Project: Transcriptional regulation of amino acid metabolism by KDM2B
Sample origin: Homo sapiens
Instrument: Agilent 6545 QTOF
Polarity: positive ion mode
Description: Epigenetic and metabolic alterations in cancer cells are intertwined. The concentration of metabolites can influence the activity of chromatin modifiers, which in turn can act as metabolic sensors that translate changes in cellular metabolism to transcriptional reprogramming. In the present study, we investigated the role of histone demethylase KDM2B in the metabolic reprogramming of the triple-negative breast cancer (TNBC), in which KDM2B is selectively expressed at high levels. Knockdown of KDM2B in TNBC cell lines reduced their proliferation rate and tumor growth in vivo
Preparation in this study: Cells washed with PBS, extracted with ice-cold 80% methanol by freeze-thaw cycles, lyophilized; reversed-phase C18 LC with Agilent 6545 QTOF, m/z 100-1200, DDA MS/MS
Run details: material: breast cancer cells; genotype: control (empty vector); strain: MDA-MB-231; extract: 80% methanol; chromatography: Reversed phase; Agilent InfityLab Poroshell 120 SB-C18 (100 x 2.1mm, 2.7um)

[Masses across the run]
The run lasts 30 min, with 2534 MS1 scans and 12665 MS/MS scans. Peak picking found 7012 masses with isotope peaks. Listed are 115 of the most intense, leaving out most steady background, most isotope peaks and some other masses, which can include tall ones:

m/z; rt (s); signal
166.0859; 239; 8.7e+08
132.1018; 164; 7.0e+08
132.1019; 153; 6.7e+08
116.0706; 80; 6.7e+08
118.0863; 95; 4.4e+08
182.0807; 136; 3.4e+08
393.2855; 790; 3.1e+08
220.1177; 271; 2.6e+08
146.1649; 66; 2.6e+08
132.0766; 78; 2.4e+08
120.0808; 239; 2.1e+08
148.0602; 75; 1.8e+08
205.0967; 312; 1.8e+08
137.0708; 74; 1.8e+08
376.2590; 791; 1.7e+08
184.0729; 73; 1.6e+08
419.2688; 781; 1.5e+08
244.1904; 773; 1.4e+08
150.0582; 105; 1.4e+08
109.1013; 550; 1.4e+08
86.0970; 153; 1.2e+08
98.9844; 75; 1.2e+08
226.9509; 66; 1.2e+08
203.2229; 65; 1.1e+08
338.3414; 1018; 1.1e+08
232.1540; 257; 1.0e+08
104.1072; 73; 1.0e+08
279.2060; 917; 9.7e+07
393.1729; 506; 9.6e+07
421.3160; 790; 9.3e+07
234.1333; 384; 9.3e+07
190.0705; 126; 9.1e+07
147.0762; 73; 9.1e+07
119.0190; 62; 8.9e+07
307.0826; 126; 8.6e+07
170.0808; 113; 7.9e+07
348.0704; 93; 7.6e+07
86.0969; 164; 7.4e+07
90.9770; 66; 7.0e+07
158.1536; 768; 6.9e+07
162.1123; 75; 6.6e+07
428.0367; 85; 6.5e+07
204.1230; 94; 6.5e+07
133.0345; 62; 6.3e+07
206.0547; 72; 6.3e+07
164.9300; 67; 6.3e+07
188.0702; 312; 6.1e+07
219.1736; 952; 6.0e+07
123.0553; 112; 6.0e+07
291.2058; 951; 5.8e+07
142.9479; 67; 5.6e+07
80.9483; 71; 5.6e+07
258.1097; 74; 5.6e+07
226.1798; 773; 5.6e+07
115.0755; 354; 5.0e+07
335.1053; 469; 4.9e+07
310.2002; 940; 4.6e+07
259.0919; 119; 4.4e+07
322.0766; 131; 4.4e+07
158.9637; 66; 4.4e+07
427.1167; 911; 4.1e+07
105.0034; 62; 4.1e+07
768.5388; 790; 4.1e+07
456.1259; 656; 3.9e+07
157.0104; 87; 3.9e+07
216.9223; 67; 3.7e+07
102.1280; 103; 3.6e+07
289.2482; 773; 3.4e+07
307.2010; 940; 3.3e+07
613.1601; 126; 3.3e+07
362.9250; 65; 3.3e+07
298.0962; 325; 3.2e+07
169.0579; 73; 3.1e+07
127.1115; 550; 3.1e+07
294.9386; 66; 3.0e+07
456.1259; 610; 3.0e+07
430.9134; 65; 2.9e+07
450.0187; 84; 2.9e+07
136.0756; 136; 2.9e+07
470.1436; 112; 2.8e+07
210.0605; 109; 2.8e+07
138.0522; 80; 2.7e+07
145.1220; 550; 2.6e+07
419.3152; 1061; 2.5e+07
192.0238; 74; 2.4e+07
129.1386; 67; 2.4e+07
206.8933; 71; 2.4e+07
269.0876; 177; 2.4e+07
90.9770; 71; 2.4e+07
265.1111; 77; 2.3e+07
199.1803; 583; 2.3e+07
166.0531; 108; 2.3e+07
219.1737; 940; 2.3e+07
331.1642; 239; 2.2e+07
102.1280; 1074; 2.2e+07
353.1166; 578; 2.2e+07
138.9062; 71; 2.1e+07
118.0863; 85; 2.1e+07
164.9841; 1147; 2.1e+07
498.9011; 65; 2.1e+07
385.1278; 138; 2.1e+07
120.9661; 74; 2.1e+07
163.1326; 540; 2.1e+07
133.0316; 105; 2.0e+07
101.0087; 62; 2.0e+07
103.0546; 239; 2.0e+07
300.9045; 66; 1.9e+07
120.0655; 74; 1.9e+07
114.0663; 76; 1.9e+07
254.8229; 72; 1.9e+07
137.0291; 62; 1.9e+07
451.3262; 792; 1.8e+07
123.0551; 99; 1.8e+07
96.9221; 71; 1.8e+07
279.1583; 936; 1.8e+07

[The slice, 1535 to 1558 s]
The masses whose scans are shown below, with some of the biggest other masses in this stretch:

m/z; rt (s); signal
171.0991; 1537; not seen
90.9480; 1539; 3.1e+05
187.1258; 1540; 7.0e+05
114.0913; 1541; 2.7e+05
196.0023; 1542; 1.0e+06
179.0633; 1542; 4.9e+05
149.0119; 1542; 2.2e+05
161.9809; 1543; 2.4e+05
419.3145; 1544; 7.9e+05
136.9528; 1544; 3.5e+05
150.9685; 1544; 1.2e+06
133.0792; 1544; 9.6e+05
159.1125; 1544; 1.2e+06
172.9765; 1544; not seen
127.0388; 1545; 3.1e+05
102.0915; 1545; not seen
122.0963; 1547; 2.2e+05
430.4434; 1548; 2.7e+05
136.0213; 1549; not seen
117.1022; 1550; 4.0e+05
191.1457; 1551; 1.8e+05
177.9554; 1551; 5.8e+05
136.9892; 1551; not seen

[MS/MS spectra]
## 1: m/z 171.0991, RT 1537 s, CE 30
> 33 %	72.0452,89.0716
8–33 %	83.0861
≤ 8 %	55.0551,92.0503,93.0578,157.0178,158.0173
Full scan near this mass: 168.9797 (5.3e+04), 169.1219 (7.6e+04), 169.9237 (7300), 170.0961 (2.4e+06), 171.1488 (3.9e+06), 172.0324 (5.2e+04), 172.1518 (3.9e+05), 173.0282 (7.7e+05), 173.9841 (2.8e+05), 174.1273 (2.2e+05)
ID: Composition C12H12N+; not identified further. What was isolated is the M+1 isotope of that ion.

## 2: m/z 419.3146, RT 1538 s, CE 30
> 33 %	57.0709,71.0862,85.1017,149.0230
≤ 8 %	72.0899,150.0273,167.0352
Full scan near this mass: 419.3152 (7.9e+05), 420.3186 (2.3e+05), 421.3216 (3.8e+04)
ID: Fragments with one fitting formula: 85.1017 C6H13+, 71.0862 C5H11+.

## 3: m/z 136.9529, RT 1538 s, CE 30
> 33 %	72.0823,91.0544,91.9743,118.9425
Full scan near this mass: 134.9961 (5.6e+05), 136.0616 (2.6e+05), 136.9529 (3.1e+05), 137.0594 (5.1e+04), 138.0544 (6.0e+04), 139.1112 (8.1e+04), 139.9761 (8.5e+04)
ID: Reads as iron adduct ion (FeCH5O4+). This scan alone may not settle the call. (p = 0.93)

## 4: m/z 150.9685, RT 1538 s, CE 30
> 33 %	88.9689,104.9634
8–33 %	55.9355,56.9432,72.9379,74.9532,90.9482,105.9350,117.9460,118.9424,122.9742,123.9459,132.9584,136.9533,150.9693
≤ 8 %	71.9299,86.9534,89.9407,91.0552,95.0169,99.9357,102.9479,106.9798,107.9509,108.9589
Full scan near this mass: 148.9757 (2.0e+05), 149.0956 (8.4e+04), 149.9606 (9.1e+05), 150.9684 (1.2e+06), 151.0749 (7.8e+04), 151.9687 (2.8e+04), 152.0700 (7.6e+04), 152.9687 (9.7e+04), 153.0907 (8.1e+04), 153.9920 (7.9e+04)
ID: Reads as inorganic or metal-containing ion. (p = 0.80)

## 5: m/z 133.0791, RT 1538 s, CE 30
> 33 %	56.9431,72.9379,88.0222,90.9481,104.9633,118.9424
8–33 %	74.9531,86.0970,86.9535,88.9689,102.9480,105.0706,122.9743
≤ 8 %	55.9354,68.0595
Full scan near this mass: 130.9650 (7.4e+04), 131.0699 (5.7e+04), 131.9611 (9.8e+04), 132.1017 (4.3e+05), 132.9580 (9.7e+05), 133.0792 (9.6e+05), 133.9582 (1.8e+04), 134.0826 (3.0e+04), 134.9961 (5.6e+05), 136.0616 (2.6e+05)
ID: Neutral losses: C2H7N to 88.0222. Fragments: 88.0222 C3H6NS+, 86.0970 C5H12N+. Best ion formula, uncertain: C5H13N2S+. Some main peaks are unassigned, so the spectrum may be mixed. The spectrum may be mixed.

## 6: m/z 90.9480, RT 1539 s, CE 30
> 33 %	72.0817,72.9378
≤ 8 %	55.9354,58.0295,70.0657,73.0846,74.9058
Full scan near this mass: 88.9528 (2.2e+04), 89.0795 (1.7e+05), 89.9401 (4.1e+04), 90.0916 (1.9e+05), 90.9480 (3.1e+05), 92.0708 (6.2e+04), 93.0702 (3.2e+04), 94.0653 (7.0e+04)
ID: Neutral losses: H2O to 72.9378.

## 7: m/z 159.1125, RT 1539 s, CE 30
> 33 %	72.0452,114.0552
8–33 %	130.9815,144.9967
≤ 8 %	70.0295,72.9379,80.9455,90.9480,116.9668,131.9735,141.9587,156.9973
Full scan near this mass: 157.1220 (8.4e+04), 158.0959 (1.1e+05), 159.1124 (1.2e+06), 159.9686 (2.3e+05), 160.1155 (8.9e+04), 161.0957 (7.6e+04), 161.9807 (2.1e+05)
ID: Neutral losses: C2H7N to 114.0552. Peaks explained: 114.0552 C5H8NO2+, 72.0452 C3H6NO+. [M+H]+ of C7H14N2O2; a weak lead is N,N-dimethylmorpholine-4-carboxamide, CN(C)C(=O)N1CCOCC1 or something close to it. (p = 0.51).
Ranked candidates for C7H14N2O2 [M+H]+: N,N-dimethylmorpholine-4-carboxamide, CN(C)C(=O)N1CCOCC1 48%; other 52%

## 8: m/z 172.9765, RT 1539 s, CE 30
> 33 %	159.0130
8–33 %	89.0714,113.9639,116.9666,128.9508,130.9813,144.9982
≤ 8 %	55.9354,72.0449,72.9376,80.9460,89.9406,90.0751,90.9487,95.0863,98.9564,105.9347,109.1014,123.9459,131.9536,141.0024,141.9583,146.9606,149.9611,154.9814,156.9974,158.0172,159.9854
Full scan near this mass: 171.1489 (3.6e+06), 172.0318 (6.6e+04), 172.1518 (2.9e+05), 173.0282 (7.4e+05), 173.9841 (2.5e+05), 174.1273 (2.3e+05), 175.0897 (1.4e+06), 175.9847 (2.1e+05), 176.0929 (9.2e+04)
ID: Reads as inorganic or metal-containing ion. (p = 0.80)

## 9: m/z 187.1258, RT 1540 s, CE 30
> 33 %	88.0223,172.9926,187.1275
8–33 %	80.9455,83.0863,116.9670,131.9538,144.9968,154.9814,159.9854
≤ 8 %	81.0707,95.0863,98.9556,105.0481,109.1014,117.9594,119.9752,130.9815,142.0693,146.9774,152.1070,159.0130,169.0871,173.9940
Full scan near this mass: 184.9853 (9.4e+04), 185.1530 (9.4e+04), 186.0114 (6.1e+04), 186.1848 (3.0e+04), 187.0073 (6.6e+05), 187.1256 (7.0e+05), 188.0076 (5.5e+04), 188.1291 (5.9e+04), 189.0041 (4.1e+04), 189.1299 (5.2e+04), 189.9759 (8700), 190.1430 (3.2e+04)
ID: Peaks explained: 105.0481 C3H9N2S+, 88.0223 C3H6NS+, 83.0863 C6H11+. Ion C9H19N2S+, likely [M+H]+ of C9H18N2S; structure open. Some main peaks are unassigned, so the spectrum may be mixed.

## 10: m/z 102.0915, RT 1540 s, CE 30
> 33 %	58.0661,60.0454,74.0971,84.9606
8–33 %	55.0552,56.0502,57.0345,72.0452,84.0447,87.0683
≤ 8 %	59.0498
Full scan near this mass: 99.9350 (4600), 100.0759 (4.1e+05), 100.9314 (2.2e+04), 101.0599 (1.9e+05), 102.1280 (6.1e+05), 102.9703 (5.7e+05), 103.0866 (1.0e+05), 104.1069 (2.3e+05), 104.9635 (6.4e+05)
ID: Neutral losses: CO to 74.0971, C3H6 to 60.0454, C2H7N to 57.0345, C2H6O to 56.0502. Fragments: 74.0971 C4H12N+, 72.0452 C3H6NO+, 60.0454 C2H6NO+, 58.0661 C3H8N+. Best ion formula, uncertain: C5H12NO+. (p = 0.84)

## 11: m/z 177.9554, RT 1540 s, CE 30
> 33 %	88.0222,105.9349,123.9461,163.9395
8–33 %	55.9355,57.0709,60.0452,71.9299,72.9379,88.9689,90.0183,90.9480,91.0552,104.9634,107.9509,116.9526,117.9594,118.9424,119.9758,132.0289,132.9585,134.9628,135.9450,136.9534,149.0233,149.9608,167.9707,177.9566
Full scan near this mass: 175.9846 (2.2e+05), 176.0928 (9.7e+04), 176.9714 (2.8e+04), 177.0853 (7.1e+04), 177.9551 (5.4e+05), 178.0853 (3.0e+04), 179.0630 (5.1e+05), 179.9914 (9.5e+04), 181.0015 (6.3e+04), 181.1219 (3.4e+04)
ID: Reads as inorganic or metal-containing ion. (p = 0.80)

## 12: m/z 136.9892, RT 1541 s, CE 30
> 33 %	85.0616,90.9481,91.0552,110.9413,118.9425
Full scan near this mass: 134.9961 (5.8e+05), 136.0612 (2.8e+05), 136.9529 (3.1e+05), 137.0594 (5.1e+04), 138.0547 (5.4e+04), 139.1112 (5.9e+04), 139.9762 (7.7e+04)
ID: Reads as inorganic or metal-containing ion. This scan alone may not settle the call. (p = 0.78)

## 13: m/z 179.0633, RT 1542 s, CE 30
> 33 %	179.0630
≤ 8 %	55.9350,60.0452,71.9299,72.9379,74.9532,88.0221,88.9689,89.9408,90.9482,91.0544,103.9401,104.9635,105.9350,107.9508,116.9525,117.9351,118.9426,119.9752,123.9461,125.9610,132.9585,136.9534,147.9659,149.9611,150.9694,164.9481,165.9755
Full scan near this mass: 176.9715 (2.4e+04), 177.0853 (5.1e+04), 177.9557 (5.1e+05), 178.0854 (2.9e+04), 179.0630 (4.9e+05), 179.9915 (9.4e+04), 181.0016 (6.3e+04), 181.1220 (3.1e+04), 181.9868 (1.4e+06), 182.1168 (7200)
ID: Reads as inorganic or metal-containing ion. (p = 0.80)

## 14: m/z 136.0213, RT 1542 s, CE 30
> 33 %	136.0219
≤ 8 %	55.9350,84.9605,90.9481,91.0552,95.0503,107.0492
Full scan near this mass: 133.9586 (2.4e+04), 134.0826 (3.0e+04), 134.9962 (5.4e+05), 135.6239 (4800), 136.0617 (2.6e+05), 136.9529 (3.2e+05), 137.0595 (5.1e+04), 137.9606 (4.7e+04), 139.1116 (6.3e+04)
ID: Best ion formula, uncertain: C7H6NS+. This scan alone may not settle the call.

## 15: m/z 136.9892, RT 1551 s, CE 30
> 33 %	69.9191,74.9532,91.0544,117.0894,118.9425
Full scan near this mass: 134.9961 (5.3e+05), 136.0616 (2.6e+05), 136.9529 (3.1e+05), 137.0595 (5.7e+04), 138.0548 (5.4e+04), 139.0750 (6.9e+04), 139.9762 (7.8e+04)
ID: Reads as inorganic or metal-containing ion. This scan alone may not settle the call. (p = 0.78)

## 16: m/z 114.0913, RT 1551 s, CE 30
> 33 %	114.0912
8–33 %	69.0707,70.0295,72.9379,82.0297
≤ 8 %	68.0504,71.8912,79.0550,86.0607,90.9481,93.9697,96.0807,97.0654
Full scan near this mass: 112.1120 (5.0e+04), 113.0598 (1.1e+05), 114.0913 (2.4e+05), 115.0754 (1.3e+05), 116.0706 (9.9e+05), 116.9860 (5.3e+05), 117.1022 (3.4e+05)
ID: Neutral losses: NH3 to 97.0654, H2O + NH3 to 79.0550, CH3NO to 69.0707, C2H6O to 68.0504. Assigned ions: 70.0295 C3H4NO+, 69.0707 C5H9+, 68.0504 C4H6N+. Composition C6H12NO+; not identified further. (p = 1.00)

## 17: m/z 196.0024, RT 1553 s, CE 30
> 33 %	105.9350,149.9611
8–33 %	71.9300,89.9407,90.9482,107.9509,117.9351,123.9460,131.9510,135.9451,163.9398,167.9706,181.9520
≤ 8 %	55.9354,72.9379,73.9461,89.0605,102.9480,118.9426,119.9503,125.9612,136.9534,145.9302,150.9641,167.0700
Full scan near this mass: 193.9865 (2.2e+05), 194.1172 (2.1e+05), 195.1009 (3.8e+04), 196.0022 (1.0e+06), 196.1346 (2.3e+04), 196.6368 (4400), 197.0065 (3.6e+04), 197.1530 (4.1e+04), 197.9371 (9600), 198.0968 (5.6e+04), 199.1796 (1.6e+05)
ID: Reads as inorganic or metal-containing ion. (p = 0.80)

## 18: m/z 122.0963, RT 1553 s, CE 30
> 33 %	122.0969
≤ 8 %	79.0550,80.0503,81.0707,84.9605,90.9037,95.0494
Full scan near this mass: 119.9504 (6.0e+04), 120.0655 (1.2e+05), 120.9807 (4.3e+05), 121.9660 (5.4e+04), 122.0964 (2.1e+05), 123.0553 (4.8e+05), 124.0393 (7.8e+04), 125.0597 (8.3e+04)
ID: Neutral losses: C3H6 to 80.0503. Assigned ions: 81.0707 C6H9+, 80.0503 C5H6N+, 79.0550 C6H7+. Composition C8H12N+; not identified further.

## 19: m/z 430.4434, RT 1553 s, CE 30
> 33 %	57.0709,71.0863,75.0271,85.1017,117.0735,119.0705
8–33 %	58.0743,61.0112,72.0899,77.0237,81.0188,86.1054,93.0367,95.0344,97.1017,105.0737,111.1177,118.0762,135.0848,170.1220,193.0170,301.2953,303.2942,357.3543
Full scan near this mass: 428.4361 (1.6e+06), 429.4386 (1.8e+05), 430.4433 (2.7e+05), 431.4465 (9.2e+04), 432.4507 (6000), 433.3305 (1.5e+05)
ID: Fragments with one fitting formula: 119.0705 C5H11O3+, 111.1177 C8H15+, 97.1017 C7H13+, 85.1017 C6H13+, 77.0237 C2H5O3+.

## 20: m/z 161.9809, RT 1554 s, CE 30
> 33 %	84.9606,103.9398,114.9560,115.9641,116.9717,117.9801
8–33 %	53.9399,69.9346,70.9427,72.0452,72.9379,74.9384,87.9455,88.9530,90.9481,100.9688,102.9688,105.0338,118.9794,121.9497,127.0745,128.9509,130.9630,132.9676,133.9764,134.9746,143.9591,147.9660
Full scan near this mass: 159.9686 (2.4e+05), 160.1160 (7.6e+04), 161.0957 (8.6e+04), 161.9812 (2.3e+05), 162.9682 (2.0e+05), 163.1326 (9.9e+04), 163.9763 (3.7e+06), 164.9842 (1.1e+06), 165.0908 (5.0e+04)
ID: Reads as inorganic or metal-containing ion. (p = 0.80)

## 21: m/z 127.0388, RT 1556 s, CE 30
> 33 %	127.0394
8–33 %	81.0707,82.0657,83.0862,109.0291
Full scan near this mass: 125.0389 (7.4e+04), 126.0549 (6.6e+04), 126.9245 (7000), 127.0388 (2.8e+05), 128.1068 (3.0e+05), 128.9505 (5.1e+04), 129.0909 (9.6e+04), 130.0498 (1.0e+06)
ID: Neutral losses: H2O to 109.0291. Best ion formula, uncertain: C6H7O3+.

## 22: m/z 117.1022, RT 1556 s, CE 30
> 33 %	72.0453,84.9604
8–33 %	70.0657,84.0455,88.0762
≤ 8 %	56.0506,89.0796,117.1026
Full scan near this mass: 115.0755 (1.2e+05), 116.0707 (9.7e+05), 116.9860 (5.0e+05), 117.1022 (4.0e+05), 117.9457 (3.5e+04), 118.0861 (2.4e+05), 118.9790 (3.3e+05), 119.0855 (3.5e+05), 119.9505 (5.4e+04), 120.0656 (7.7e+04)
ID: Neutral losses: C2H7N to 72.0453. Assigned ions: 88.0762 C4H10NO+, 72.0453 C3H6NO+, 70.0657 C4H8N+, 56.0506 C3H6N+. Ion C5H13N2O+, likely [M+H]+ of C5H12N2O; structure open. (p = 0.90) The spectrum may be mixed.
Ranked candidates for C5H12N2O [M+H]+: Tetramethylurea, CN(C)C(=O)N(C)C 56%; other 44%

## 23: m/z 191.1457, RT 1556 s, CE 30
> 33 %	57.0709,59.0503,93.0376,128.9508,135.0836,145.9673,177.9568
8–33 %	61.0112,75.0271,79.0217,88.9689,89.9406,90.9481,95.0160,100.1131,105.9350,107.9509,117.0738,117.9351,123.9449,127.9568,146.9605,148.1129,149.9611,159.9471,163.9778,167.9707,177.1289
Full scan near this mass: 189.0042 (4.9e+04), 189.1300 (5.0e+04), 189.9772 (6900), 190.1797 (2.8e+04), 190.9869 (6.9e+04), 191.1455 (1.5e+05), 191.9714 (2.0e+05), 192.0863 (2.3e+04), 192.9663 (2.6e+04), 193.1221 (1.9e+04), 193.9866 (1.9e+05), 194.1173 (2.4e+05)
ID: Neutral losses: C4H8 to 135.0836.

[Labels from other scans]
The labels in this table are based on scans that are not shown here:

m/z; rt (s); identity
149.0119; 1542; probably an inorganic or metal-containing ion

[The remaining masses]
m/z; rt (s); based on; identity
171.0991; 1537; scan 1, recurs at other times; perhaps an isotope peak of C12H12N+ (not in the survey scan, so doubtful) (perhaps background, or a peak's tail)
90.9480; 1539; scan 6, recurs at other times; unknown (perhaps background, or a peak's tail)
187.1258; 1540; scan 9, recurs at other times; probably C9H18N2S [M+H]+ (the spectrum may be mixed) (perhaps background, or a peak's tail)
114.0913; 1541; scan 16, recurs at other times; C6H12NO+ (perhaps background, or a peak's tail)
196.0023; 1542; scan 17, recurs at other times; probably an inorganic or metal-containing ion (perhaps background, or a peak's tail)
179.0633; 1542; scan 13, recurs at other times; probably an inorganic or metal-containing ion (perhaps background, or a peak's tail)
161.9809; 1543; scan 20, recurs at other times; probably an inorganic or metal-containing ion (perhaps background, or a peak's tail)
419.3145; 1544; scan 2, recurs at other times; unknown (perhaps background, or a peak's tail)
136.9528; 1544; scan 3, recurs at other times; probably an iron adduct ion (perhaps background, or a peak's tail)
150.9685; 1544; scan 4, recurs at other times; probably an inorganic or metal-containing ion (perhaps background, or a peak's tail)
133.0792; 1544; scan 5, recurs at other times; tentatively C5H13N2S+ (the spectrum may be mixed) (perhaps background, or a peak's tail)
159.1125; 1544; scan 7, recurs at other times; tentatively N,N-dimethylmorpholine-4-carboxamide or an isomer, C7H14N2O2 [M+H]+ (perhaps background, or a peak's tail)
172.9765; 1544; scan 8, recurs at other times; probably an inorganic or metal-containing ion (not in the survey scan, so doubtful) (perhaps background, or a peak's tail)
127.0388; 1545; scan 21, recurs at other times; tentatively C6H7O3+ (perhaps background, or a peak's tail)
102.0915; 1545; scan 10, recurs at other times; tentatively C5H12NO+ (not in the survey scan, so doubtful) (perhaps background, or a peak's tail)
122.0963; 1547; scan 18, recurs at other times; probably C8H12N+ (perhaps background, or a peak's tail)
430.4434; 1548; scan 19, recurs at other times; unknown (perhaps background, or a peak's tail)
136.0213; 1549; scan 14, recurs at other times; tentatively C7H6NS+ (not in the survey scan, so doubtful) (perhaps background, or a peak's tail)
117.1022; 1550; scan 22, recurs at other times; probably C5H12N2O [M+H]+ (the spectrum may be mixed) (perhaps background, or a peak's tail)
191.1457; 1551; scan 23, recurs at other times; unknown (perhaps background, or a peak's tail)
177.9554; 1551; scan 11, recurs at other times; probably an inorganic or metal-containing ion (perhaps background, or a peak's tail)
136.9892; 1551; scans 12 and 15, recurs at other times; probably an inorganic or metal-containing ion (not in the survey scan, so doubtful) (perhaps background, or a peak's tail)